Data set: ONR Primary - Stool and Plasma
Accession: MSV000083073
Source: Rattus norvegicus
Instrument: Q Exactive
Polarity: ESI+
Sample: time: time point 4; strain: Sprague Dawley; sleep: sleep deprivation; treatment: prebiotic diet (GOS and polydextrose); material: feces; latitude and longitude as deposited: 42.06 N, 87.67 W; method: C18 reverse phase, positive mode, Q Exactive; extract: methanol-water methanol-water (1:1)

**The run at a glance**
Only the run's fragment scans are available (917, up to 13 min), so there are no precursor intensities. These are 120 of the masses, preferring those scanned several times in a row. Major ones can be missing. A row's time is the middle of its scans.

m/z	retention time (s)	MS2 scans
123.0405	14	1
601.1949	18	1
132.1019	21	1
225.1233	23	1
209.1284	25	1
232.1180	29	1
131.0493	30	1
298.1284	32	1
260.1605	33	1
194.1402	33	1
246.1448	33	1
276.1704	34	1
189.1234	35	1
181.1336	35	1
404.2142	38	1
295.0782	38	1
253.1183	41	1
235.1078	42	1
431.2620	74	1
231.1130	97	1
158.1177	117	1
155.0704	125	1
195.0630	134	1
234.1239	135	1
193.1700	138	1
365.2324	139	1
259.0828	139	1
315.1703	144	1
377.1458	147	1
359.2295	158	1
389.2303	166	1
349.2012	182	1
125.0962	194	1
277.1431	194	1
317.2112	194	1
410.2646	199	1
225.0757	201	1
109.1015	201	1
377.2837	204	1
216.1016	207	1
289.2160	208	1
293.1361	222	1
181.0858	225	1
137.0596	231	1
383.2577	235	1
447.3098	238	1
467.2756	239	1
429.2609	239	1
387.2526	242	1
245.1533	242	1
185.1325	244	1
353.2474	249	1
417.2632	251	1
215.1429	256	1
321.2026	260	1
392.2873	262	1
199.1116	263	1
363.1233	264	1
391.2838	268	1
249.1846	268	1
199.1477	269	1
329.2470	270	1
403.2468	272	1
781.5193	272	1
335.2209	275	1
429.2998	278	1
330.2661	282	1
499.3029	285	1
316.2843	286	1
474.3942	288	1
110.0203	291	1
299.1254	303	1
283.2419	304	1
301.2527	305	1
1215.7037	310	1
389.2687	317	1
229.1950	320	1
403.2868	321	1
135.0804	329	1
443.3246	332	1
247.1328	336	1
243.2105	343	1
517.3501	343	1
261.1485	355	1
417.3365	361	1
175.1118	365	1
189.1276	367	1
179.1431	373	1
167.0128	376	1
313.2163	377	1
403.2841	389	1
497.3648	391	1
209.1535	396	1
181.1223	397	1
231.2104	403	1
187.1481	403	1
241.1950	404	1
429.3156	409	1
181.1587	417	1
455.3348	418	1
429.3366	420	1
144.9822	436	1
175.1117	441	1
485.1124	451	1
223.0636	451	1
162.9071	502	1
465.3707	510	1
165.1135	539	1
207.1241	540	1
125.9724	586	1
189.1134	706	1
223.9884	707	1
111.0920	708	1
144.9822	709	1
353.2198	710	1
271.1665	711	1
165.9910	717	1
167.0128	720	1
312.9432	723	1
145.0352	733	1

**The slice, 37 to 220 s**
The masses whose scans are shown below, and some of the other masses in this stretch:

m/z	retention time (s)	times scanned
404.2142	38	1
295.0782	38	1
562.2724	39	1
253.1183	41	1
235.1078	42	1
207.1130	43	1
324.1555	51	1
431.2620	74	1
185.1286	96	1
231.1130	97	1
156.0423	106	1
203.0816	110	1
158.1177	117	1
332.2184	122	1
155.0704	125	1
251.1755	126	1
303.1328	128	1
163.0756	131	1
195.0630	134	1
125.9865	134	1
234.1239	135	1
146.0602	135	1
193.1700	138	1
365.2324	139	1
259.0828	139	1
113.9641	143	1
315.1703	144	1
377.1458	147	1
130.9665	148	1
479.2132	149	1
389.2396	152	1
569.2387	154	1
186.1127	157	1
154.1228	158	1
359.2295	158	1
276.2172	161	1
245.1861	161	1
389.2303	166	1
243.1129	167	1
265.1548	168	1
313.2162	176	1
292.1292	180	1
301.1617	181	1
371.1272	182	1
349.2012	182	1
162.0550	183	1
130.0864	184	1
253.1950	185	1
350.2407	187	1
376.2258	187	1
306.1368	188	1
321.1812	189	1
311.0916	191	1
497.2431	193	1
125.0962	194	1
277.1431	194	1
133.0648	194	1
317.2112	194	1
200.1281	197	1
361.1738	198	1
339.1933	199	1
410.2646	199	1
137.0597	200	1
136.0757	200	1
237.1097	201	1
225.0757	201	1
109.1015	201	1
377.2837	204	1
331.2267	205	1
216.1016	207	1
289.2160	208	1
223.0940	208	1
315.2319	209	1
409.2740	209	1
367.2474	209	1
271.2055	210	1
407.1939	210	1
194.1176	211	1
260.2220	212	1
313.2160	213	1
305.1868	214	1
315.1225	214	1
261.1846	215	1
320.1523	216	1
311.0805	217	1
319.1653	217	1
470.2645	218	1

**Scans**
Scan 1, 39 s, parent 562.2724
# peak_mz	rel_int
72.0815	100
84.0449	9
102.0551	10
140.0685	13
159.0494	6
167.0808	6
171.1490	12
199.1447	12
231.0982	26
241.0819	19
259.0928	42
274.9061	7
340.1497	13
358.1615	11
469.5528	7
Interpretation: Fragments with one fitting formula: 102.0551 C4H8NO2+, 84.0449 C4H6NO+, 72.0815 C4H10N+. No confident formula. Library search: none.

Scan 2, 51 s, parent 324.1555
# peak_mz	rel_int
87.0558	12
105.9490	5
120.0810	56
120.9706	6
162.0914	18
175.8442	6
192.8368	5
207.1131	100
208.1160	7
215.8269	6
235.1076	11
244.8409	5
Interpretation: Tentatively Ser-Phe-Ala, CC(NC(=O)C(Cc1ccccc1)NC(=O)C(N)CO)C(=O)O or a related isomer (C15H21N3O5, [M+H]+). Class: Polypeptides.
Chance of each structure for C15H21N3O5 [M+H]+: Ser-Phe-Ala, CC(NC(=O)C(Cc1ccccc1)NC(=O)C(N)CO)C(=O)O: 0.38; other: 0.62
Assigned peaks: 235.1076 C12H15N2O3+ (loss of C3H7NO2); 207.1131 C11H15N2O2+; 162.0914 C10H12NO+; 120.0810 C8H10N+; 87.0558 C3H7N2O+

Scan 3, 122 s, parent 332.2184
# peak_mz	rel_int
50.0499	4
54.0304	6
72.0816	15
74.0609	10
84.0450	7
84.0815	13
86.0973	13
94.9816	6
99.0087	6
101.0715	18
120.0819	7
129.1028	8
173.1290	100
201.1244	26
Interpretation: Likely formula C15H29N3O5 ([M+H]+, ion C15H30N3O5+).
Chance of each structure for C15H29N3O5 [M+H]+: Thr-Val-Leu, CC(C)CC(NC(=O)C(NC(=O)C(N)C(C)O)C(C)C)C(=O)O: 0.20; Thr-Val-Ile, CCC(C)C(NC(=O)C(NC(=O)C(N)C(C)O)C(C)C)C(=O)O: 0.14; other: 0.66
Assigned peaks: 201.1244 C9H17N2O3+; 173.1290 C8H17N2O2+; 129.1028 C6H13N2O+; 120.0819 C8H10N+; 101.0715 C4H9N2O+; 99.0087 C4H3O3+; 86.0973 C5H12N+; 84.0815 C5H10N+; 84.0450 C4H6NO+; 74.0609 C3H8NO+; 72.0816 C4H10N+

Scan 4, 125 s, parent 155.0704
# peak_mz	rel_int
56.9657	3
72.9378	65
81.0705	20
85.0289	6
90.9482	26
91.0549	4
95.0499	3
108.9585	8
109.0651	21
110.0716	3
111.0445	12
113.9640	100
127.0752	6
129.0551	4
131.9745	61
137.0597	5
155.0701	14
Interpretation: Ion formula C8H11O3+; adduct and structure open. Much of the strong signal is not assigned to this ion.

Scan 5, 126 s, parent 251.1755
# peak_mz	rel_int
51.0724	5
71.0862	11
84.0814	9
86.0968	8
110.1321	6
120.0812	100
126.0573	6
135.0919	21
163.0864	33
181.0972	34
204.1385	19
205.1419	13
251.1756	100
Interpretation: Ion formula probably C14H23N2O2+.
Assigned peaks: 251.1756 C14H23N2O2+ (precursor); 204.1385 C13H18NO+ (loss of CH5NO); 181.0972 C9H13N2O2+ (loss of C5H10); 163.0864 C9H11N2O+ (loss of C5H12O); 135.0919 C8H11N2+; 120.0812 C8H10N+; 86.0968 C5H12N+; 84.0814 C5H10N+; 71.0862 C5H11+

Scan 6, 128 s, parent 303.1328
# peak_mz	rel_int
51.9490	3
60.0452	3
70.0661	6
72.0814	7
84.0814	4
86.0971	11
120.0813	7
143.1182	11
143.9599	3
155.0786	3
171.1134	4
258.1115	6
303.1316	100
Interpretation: Precursor loses CH3NO to 258.1115. Fragments with one fitting formula: 171.1134 C8H15N2O2+, 143.1182 C7H15N2O+, 120.0813 C8H10N+, 86.0971 C5H12N+, 84.0814 C5H10N+, 72.0814 C4H10N+. Candidate ion formulas, none certain: C16H19N2O4+ 0.11. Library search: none.

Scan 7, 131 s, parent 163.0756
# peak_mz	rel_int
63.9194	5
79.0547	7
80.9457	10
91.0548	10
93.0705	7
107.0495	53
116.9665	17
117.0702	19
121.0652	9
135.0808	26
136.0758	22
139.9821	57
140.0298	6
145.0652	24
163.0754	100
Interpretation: Ion formula C10H11O2+; adduct and structure open.
Assigned peaks: 163.0754 C10H11O2+ (precursor); 145.0652 C10H9O+ (loss of H2O); 135.0808 C9H11O+ (loss of CO); 121.0652 C8H9O+ (loss of C2H2O); 117.0702 C9H9+ (loss of CH2O2); 107.0495 C7H7O+ (loss of C3H4O); 93.0705 C7H9+ (loss of C3H2O2); 91.0548 C7H7+ (loss of C3H4O2); 79.0547 C6H7+ (loss of C4H4O2)

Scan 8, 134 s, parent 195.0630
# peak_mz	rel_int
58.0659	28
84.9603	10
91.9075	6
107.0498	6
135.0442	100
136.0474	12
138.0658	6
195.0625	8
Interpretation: Ion formula probably C8H12NaO4+. This ion alone may not settle the call.
Assigned peaks: 195.0625 C8H12NaO4+ (precursor); 135.0442 C8H7O2+; 107.0498 C7H7O+

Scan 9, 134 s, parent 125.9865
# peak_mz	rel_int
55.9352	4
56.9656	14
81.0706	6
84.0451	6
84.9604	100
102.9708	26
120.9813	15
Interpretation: Likely calcium adduct ion: CaC3H4NO2+.

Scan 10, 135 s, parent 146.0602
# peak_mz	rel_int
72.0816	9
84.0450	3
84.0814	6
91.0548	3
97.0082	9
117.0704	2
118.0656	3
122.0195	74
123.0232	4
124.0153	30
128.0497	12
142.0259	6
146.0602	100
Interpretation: Ion formula C9H8NO+; adduct and structure open.

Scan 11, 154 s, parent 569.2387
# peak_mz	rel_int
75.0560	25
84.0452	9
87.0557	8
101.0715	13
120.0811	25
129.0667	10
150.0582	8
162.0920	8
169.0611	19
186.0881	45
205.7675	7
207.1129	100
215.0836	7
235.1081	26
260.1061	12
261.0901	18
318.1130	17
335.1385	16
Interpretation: Ion formula probably C24H37N6O8S+.
Chance of each structure for C24H36N6O8S [M+H]+: CSCCC(NC(=O)C(Cc1ccccc1)NC(=O)C(CO)NC(=O)CNC(=O)C(N)CCC(N)=O)C(=O)O (in silico): 0.08; CSCCC(NC(=O)C(C)NC(=O)C(Cc1ccc(O)cc1)NC(=O)C(C)N)C(=O)NC(CC(N)=O)C(=O)O: 0.06; other: 0.86
Assigned peaks: 335.1385 C12H23N4O5S+; 318.1130 C12H20N3O5S+; 235.1081 C12H15N2O3+; 207.1129 C11H15N2O2+; 186.0881 C7H12N3O3+; 169.0611 C7H9N2O3+; 162.0920 C10H12NO+; 150.0582 C5H12NO2S+; 129.0667 C5H9N2O2+; 120.0811 C8H10N+; 101.0715 C4H9N2O+; 87.0557 C3H7N2O+; 84.0452 C4H6NO+; 75.0560 C2H7N2O+

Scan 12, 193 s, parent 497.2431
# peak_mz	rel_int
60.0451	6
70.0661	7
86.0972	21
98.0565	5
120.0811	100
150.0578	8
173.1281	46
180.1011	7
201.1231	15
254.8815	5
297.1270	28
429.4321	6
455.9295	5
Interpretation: Likely formula C23H36N4O6S ([M+H]+, ion C23H37N4O6S+).
Assigned peaks: 297.1270 C14H21N2O3S+; 201.1231 C9H17N2O3+; 173.1281 C8H17N2O2+; 150.0578 C5H12NO2S+; 120.0811 C8H10N+; 86.0972 C5H12N+; 70.0661 C4H8N+; 60.0451 C2H6NO+

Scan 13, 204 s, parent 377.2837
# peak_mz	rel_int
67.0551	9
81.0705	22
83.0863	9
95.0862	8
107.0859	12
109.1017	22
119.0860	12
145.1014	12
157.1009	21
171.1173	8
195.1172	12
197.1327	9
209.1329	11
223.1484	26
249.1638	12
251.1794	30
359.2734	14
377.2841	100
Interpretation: Ion formula C27H37O+; adduct and structure open. Class: Steroids and steroid derivatives.
Assigned peaks: 377.2841 C27H37O+ (precursor); 359.2734 C27H35+ (loss of H2O); 251.1794 C19H23+; 249.1638 C19H21+; 223.1484 C17H19+; 209.1329 C16H17+; 197.1327 C15H17+; 195.1172 C15H15+; 171.1173 C13H15+; 157.1009 C12H13+; 145.1014 C11H13+; 119.0860 C9H11+; 109.1017 C8H13+; 107.0859 C8H11+; 95.0862 C7H11+; 83.0863 C6H11+; 81.0705 C6H9+; 67.0551 C5H7+

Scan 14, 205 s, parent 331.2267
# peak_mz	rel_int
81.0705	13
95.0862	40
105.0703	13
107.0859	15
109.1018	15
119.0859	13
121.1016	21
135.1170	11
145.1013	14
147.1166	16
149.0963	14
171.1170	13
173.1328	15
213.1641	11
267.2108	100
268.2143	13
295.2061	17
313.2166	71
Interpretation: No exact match. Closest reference: a known compound, CC(C=CC(=O)O)C1CCC2C3CCC4CC(O)CCC4(C)C3CC(O)C12C ([M+H-H2O]+ 373.2737), shifted by -42.0470 (-C3H6). 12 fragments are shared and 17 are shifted. Ion formula C21H31O3+. Treat the relationship as a lead only.
Assigned peaks: 313.2166 C21H29O2+ (loss of H2O); 295.2061 C21H27O+ (loss of 2 H2O); 267.2108 C20H27+ (loss of CH2O2 + H2O); 213.1641 C16H21+; 173.1328 C13H17+; 171.1170 C13H15+; 147.1166 C11H15+; 145.1013 C11H13+; 135.1170 C10H15+; 121.1016 C9H13+; 119.0859 C9H11+; 109.1018 C8H13+; 107.0859 C8H11+; 105.0703 C8H9+; 95.0862 C7H11+

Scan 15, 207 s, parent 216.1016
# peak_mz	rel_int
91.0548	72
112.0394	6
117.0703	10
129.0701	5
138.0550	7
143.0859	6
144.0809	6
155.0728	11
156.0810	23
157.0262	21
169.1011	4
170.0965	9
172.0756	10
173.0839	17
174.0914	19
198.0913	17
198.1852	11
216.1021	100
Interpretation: Ion formula C13H14NO2+; adduct and structure open.
Assigned peaks: 216.1021 C13H14NO2+ (precursor); 198.0913 C13H12NO+ (loss of H2O); 174.0914 C11H12NO+ (loss of C2H2O); 173.0839 C11H11NO+•; 172.0756 C11H10NO+ (loss of C2H4O); 170.0965 C12H12N+ (loss of CH2O2); 156.0810 C11H10N+ (loss of C2H4O2); 155.0728 C11H9N+•; 144.0809 C10H10N+ (loss of C3H4O2); 143.0859 C11H11+ (loss of C2H3NO2); 138.0550 C7H8NO2+ (loss of C6H6); 129.0701 C10H9+ (loss of C3H5NO2); 117.0703 C9H9+ (loss of C4H5NO2); 112.0394 C5H6NO2+; 91.0548 C7H7+

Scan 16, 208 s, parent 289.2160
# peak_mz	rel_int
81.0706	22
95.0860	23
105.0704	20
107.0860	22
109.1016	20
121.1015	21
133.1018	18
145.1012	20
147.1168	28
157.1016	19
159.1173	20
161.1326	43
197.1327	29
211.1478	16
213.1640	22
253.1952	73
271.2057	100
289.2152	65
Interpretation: Ion formula C19H29O2+; adduct and structure open.
Chance of each structure: CC12CC(O)C3C(CCC4CC(O)CCC43C)C1CCC2=O as [M+H-H2O]+: 0.17; Dehydroepiandrosterone, CC12CCC3C(CC=C4CC(O)CCC43C)C1CCC2=O as [M+H]+: 0.13; CC12CC(=O)C3C(CCC4CCCCC43C)C1CCC2=O as [M+H]+: 0.08; CC12CCCC1C1CCC3CC(=O)CCC3(C)C1C(=O)C2 as [M+H]+ (in silico): 0.03; other: 0.59
Assigned peaks: 289.2152 C19H29O2+ (precursor); 271.2057 C19H27O+ (loss of H2O); 253.1952 C19H25+ (loss of 2 H2O); 213.1640 C16H21+ (loss of C3H8O2); 211.1478 C16H19+; 161.1326 C12H17+; 159.1173 C12H15+; 157.1016 C12H13+; 147.1168 C11H15+; 145.1012 C11H13+; 133.1018 C10H13+; 121.1015 C9H13+; 109.1016 C8H13+; 107.0860 C8H11+; 105.0704 C8H9+; 95.0860 C7H11+; 81.0706 C6H9+

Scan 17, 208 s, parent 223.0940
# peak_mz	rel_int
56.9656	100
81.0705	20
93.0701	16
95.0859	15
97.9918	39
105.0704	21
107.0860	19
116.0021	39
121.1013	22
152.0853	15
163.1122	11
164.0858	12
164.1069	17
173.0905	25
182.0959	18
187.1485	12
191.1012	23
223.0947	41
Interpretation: Ion formula probably C10H16NaO4+. This spectrum alone may not be enough to confirm it. Much of the strong signal is not assigned to this ion.

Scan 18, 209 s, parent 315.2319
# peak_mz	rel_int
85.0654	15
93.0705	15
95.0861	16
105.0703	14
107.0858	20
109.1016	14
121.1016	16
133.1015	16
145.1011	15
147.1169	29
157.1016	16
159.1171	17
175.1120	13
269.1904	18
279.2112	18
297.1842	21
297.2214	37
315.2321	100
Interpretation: Ion formula C21H31O2+; adduct and structure open.
Assigned peaks: 315.2321 C21H31O2+ (precursor); 297.2214 C21H29O+ (loss of H2O); 279.2112 C21H27+ (loss of 2 H2O); 269.1904 C19H25O+ (loss of C2H6O); 175.1120 C12H15O+; 159.1171 C12H15+; 157.1016 C12H13+; 147.1169 C11H15+; 145.1011 C11H13+; 133.1015 C10H13+; 121.1016 C9H13+; 109.1016 C8H13+; 107.0858 C8H11+; 105.0703 C8H9+; 95.0861 C7H11+; 93.0705 C7H9+; 85.0654 C5H9O+

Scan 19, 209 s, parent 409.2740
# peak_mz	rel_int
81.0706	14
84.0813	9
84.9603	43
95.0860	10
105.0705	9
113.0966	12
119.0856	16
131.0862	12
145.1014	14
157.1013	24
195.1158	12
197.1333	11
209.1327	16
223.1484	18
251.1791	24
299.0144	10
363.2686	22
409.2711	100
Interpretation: Precursor loses CH2O2 to 363.2686. Fragments with one fitting formula: 157.1013 C12H13+, 145.1014 C11H13+, 131.0862 C10H11+, 119.0856 C9H11+, 113.0966 C7H13O+, 105.0705 C8H9+, 95.0860 C7H11+, 84.0813 C5H10N+, 81.0706 C6H9+. No confident formula. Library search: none.

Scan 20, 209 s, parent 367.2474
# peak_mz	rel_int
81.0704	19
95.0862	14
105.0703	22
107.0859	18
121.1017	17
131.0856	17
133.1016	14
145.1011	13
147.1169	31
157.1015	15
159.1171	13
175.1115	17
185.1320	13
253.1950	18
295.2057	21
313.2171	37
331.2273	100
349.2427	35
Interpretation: Likely formula C21H34O5 ([M+H]+, ion C21H35O5+). Class: Steroids and steroid derivatives.
Chance of each structure for C21H34O5 [M+H]+: Cortolone, CC12CCC(O)CC1CCC1C2C(=O)CC2(C)C1CCC2(O)C(O)CO: 0.19; CC12CC(=O)C3C(CCC4C(O)C(O)CCC43C)C1CCC2C(O)CO (in silico): 0.03; other: 0.78
Assigned peaks: 331.2273 C21H31O3+ (loss of 2 H2O); 313.2171 C21H29O2+ (loss of 3 H2O); 295.2057 C21H27O+; 253.1950 C19H25+; 185.1320 C14H17+; 175.1115 C12H15O+; 159.1171 C12H15+; 157.1015 C12H13+; 147.1169 C11H15+; 145.1011 C11H13+; 133.1016 C10H13+; 131.0856 C10H11+; 121.1017 C9H13+; 107.0859 C8H11+; 105.0703 C8H9+; 95.0862 C7H11+; 81.0704 C6H9+

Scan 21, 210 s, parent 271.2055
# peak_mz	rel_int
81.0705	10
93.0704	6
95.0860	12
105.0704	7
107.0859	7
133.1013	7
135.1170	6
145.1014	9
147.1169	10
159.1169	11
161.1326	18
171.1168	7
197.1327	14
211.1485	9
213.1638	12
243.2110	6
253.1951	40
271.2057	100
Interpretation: Ion formula C19H27O+; adduct and structure open. Class: Steroids and steroid derivatives.
Assigned peaks: 271.2057 C19H27O+ (precursor); 253.1951 C19H25+ (loss of H2O); 243.2110 C18H27+ (loss of CO); 213.1638 C16H21+ (loss of C3H6O); 211.1485 C16H19+ (loss of C3H8O); 197.1327 C15H17+ (loss of C4H10O); 171.1168 C13H15+; 161.1326 C12H17+; 159.1169 C12H15+; 147.1169 C11H15+; 145.1014 C11H13+; 135.1170 C10H15+; 133.1013 C10H13+; 107.0859 C8H11+; 105.0704 C8H9+; 95.0860 C7H11+; 93.0704 C7H9+; 81.0705 C6H9+

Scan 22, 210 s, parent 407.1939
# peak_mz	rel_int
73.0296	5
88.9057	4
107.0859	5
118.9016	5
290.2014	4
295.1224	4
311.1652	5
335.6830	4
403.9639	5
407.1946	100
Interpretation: Ion formula C22H28N2NaO4+; adduct and structure open. This ion alone may not settle the call.

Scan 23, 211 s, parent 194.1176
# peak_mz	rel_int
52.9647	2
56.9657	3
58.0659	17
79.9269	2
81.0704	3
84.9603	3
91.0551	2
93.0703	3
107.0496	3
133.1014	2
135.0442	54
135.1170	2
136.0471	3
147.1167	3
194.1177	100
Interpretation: Ion formula C11H16NO2+; adduct and structure open.
Assigned peaks: 194.1177 C11H16NO2+ (precursor); 135.0442 C8H7O2+ (loss of C3H9N); 107.0496 C7H7O+ (loss of C4H9NO); 93.0703 C7H9+; 81.0704 C6H9+; 58.0659 C3H8N+

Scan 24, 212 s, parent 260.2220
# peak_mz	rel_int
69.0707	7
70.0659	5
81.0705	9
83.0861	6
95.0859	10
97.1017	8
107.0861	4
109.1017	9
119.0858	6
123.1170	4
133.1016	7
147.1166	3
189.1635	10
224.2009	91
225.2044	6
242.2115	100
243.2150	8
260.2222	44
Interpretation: Likely formula C14H29NO3 ([M+H]+, ion C14H30NO3+). Class: Fatty Acyls.
Assigned peaks: 260.2222 C14H30NO3+ (precursor); 242.2115 C14H28NO2+ (loss of H2O); 224.2009 C14H26NO+ (loss of 2 H2O); 189.1635 C14H21+; 133.1016 C10H13+; 123.1170 C9H15+; 119.0858 C9H11+; 109.1017 C8H13+; 97.1017 C7H13+; 95.0859 C7H11+; 83.0861 C6H11+; 81.0705 C6H9+; 70.0659 C4H8N+; 69.0707 C5H9+

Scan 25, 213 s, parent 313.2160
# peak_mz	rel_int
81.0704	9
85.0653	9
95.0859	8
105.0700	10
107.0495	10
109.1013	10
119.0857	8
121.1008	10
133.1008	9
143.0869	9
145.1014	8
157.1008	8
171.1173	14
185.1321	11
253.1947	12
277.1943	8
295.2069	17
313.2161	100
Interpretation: Ion formula C21H29O2+; adduct and structure open.
Assigned peaks: 313.2161 C21H29O2+ (precursor); 295.2069 C21H27O+ (loss of H2O); 185.1321 C14H17+; 171.1173 C13H15+; 157.1008 C12H13+; 145.1014 C11H13+; 133.1008 C10H13+; 121.1008 C9H13+; 119.0857 C9H11+; 109.1013 C8H13+; 107.0495 C7H7O+; 105.0700 C8H9+; 95.0859 C7H11+; 85.0653 C5H9O+; 81.0704 C6H9+

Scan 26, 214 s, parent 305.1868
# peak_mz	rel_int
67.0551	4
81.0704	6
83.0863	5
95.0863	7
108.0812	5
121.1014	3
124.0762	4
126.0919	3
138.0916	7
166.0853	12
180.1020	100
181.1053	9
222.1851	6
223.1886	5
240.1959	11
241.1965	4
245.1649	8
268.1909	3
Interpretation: Ion formula C17H25N2O3+; adduct and structure open.
Assigned peaks: 245.1649 C15H21N2O+ (loss of C2H4O2); 222.1851 C14H24NO+ (loss of C3HNO2); 180.1020 C10H14NO2+; 138.0916 C8H12NO+; 124.0762 C7H10NO+; 108.0812 C7H10N+; 95.0863 C7H11+; 83.0863 C6H11+; 81.0704 C6H9+

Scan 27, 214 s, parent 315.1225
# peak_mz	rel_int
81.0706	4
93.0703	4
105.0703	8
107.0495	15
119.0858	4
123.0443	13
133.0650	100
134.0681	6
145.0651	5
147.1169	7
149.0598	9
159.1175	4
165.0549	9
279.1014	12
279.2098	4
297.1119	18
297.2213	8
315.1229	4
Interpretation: Likely formula C18H18O5 ([M+H]+, ion C18H19O5+). Class: Furanoid lignans.
Chance of each structure for C18H18O5 [M+H]+: 5-Hydroxyenterolactone, O=C1OCC(Cc2cccc(O)c2)C1Cc1cc(O)cc(O)c1: 0.26; 4'-Hydroxyenterolactone, O=C1OCC(Cc2ccc(O)c(O)c2)C1Cc1cccc(O)c1: 0.10; 4-Hydroxyenterolactone, O=C1OCC(Cc2cccc(O)c2)C1Cc1ccc(O)c(O)c1: 0.08; 6'-Hydroxyenterolactone, O=C1OCC(Cc2cc(O)ccc2O)C1Cc1cccc(O)c1: 0.04; 6-Hydroxyenterolactone, O=C1OCC(Cc2cccc(O)c2)C1Cc1cc(O)ccc1O: 0.04; other: 0.48
Assigned peaks: 315.1229 C18H19O5+ (precursor); 297.1119 C18H17O4+ (loss of H2O); 279.1014 C18H15O3+ (loss of 2 H2O); 165.0549 C9H9O3+; 149.0598 C9H9O2+; 147.1169 C11H15+; 145.0651 C10H9O+; 133.0650 C9H9O+; 123.0443 C7H7O2+; 107.0495 C7H7O+; 105.0703 C8H9+; 93.0703 C7H9+; 81.0706 C6H9+

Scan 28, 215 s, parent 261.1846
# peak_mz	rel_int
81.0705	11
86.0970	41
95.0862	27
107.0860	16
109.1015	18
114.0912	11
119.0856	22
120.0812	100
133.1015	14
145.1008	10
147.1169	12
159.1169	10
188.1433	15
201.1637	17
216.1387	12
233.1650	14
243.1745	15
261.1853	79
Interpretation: Precursor loses H2O to 243.1745, C2H4O2 to 201.1637. Fragments with one fitting formula: 159.1169 C12H15+, 147.1169 C11H15+, 133.1015 C10H13+, 119.0856 C9H11+, 109.1015 C8H13+, 107.0860 C8H11+, 95.0862 C7H11+, 86.0970 C5H12N+, 81.0705 C6H9+. No confident formula. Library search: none.

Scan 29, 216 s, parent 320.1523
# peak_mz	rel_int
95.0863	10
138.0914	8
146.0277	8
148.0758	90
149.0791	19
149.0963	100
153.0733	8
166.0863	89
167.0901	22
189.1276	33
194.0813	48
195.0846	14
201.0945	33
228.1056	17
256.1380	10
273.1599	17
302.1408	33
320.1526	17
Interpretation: Likely formula C14H25NO5S ([M+H]+, ion C14H26NO5S+). Class: Carboxylic acids and derivatives. This scan alone may not settle the call.
Assigned peaks: 320.1526 C14H26NO5S+ (precursor); 256.1380 C13H22NO2S+ (loss of CH2O2 + H2O); 228.1056 C11H18NO2S+ (loss of C3H8O3); 201.0945 C10H17O2S+; 189.1276 C13H17O+; 166.0863 C9H12NO2+; 153.0733 C9H13S+; 149.0963 C10H13O+; 148.0758 C9H10NO+; 146.0277 C5H8NO2S+; 138.0914 C8H12NO+; 95.0863 C7H11+

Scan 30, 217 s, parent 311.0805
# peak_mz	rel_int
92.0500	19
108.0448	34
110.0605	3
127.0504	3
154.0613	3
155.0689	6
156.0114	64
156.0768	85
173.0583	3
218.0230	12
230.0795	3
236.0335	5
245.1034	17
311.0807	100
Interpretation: C12H14N4O4S, seen as [M+H]+. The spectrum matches Sulfadimethoxine, COc1cc(NS(=O)(=O)c2ccc(N)cc2)nc(OC)n1 (MSI level 2). The spectrum does not separate it from Sulfadoxine (COc1ncnc(NS(=O)(=O)c2ccc(N)cc2)c1OC). Compound class: Benzenoids / Benzene and substituted derivatives.
Assigned peaks: 311.0807 C12H15N4O4S+ (precursor); 245.1034 C12H13N4O2+ (loss of H2O2S); 218.0230 C6H8N3O4S+ (loss of C6H7N); 156.0768 C6H10N3O2+; 156.0114 C6H6NO2S+; 154.0613 C6H8N3O2+; 127.0504 C5H7N2O2+; 110.0605 C6H8NO+; 108.0448 C6H6NO+; 92.0500 C6H6N+

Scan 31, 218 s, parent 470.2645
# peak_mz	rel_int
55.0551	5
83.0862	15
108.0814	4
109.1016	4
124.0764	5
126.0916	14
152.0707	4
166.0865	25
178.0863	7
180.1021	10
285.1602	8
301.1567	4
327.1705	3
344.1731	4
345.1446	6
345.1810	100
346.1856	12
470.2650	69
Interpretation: Ion formula probably C26H36N3O5+. Possibly formed in the source.
Assigned peaks: 470.2650 C26H36N3O5+ (precursor); 345.1810 C19H25N2O4+; 345.1446 C18H21N2O5+; 285.1602 C17H21N2O2+; 180.1021 C10H14NO2+; 178.0863 C10H12NO2+; 166.0865 C9H12NO2+; 152.0707 C8H10NO2+; 126.0916 C7H12NO+; 124.0764 C7H10NO+; 108.0814 C7H10N+; 83.0862 C6H11+; 55.0551 C4H7+

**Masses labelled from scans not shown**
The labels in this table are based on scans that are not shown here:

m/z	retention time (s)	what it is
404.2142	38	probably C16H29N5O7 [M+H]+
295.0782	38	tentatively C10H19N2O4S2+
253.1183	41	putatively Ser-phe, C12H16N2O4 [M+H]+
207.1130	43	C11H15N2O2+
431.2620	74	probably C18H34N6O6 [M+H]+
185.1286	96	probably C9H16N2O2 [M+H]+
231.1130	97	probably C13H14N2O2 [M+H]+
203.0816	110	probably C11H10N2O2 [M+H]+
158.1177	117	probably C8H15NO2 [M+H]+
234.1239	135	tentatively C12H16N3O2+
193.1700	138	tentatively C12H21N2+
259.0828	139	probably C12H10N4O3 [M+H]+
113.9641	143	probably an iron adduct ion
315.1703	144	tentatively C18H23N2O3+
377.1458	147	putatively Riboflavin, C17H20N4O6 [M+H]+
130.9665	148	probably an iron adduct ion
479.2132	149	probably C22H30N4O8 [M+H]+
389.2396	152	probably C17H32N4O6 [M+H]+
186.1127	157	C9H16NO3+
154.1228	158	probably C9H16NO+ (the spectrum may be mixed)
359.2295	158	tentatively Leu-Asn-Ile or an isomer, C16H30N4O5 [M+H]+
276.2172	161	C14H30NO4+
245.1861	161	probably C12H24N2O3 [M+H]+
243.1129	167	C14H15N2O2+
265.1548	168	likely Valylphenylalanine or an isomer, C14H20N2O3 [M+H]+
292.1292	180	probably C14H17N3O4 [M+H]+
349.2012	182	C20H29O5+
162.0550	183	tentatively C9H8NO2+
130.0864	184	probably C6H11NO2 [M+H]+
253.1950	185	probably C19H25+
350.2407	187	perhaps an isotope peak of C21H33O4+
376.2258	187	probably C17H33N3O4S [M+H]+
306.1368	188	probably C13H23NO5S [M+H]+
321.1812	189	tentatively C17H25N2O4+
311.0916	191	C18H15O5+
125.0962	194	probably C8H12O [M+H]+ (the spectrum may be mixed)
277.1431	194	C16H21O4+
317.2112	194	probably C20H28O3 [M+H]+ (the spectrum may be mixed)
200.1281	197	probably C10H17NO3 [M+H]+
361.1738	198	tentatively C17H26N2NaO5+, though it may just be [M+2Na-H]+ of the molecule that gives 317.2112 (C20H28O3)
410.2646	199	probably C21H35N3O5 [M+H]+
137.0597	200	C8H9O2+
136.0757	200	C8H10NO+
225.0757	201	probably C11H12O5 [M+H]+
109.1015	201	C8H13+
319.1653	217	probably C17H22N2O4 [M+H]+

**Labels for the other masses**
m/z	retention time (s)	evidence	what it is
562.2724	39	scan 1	unknown
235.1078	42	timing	probably [M+H-H2O]+ of the molecule that gives 253.1183 (putatively Ser-phe)
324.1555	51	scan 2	tentatively Ser-Phe-Ala or an isomer, C15H21N3O5 [M+H]+
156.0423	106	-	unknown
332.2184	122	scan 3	probably C15H29N3O5 [M+H]+
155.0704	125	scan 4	probably C8H11O3+ (the spectrum may be mixed)
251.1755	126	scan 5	tentatively C14H23N2O2+
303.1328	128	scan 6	unknown
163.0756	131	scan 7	C10H11O2+
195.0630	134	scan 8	tentatively C8H12NaO4+
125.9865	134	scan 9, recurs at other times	probably a calcium adduct ion (perhaps background, or a peak's tail)
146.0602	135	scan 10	probably C9H8NO+
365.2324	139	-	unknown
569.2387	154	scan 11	tentatively C24H37N6O8S+
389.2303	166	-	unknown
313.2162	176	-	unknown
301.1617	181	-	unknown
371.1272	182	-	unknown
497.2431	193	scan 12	probably C23H36N4O6S [M+H]+
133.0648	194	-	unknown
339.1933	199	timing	probably [M+Na]+ of the molecule that gives 317.2112 (C20H28O3)
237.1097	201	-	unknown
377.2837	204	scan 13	C27H37O+
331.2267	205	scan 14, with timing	probably [M+H-2H2O]+ of the molecule that gives 367.2474 (C21H34O5)
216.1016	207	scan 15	C13H14NO2+
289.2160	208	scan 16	C19H29O2+
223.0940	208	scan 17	tentatively C10H16NaO4+ (the spectrum may be mixed)
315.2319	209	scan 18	C21H31O2+
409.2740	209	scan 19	unknown
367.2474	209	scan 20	probably C21H34O5 [M+H]+
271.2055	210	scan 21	C19H27O+
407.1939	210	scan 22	probably C22H28N2NaO4+
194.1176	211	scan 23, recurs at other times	C11H16NO2+ (perhaps background, or a peak's tail)
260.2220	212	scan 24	probably C14H29NO3 [M+H]+
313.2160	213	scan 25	C21H29O2+
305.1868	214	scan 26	C17H25N2O3+
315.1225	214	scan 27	probably C18H18O5 [M+H]+
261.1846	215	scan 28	unknown
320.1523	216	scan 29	probably C14H25NO5S [M+H]+
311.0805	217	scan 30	putatively Sulfadimethoxine or an isomer, C12H14N4O4S [M+H]+, often an added standard
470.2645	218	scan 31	tentatively C26H36N3O5+

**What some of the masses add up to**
- At 41 s, 2 masses probably come from one molecule, putatively Ser-phe (C12H16N2O4): 253.1183 [M+H]+ and 235.1078 [M+H-H2O]+.
- At 194 s, 2 masses probably come from one molecule, C20H28O3: 317.2112 [M+H]+ and 339.1933 [M+Na]+.
- At 209 s, 2 masses probably come from one molecule, C21H34O5: 367.2474 [M+H]+ and 331.2267 [M+H-2H2O]+.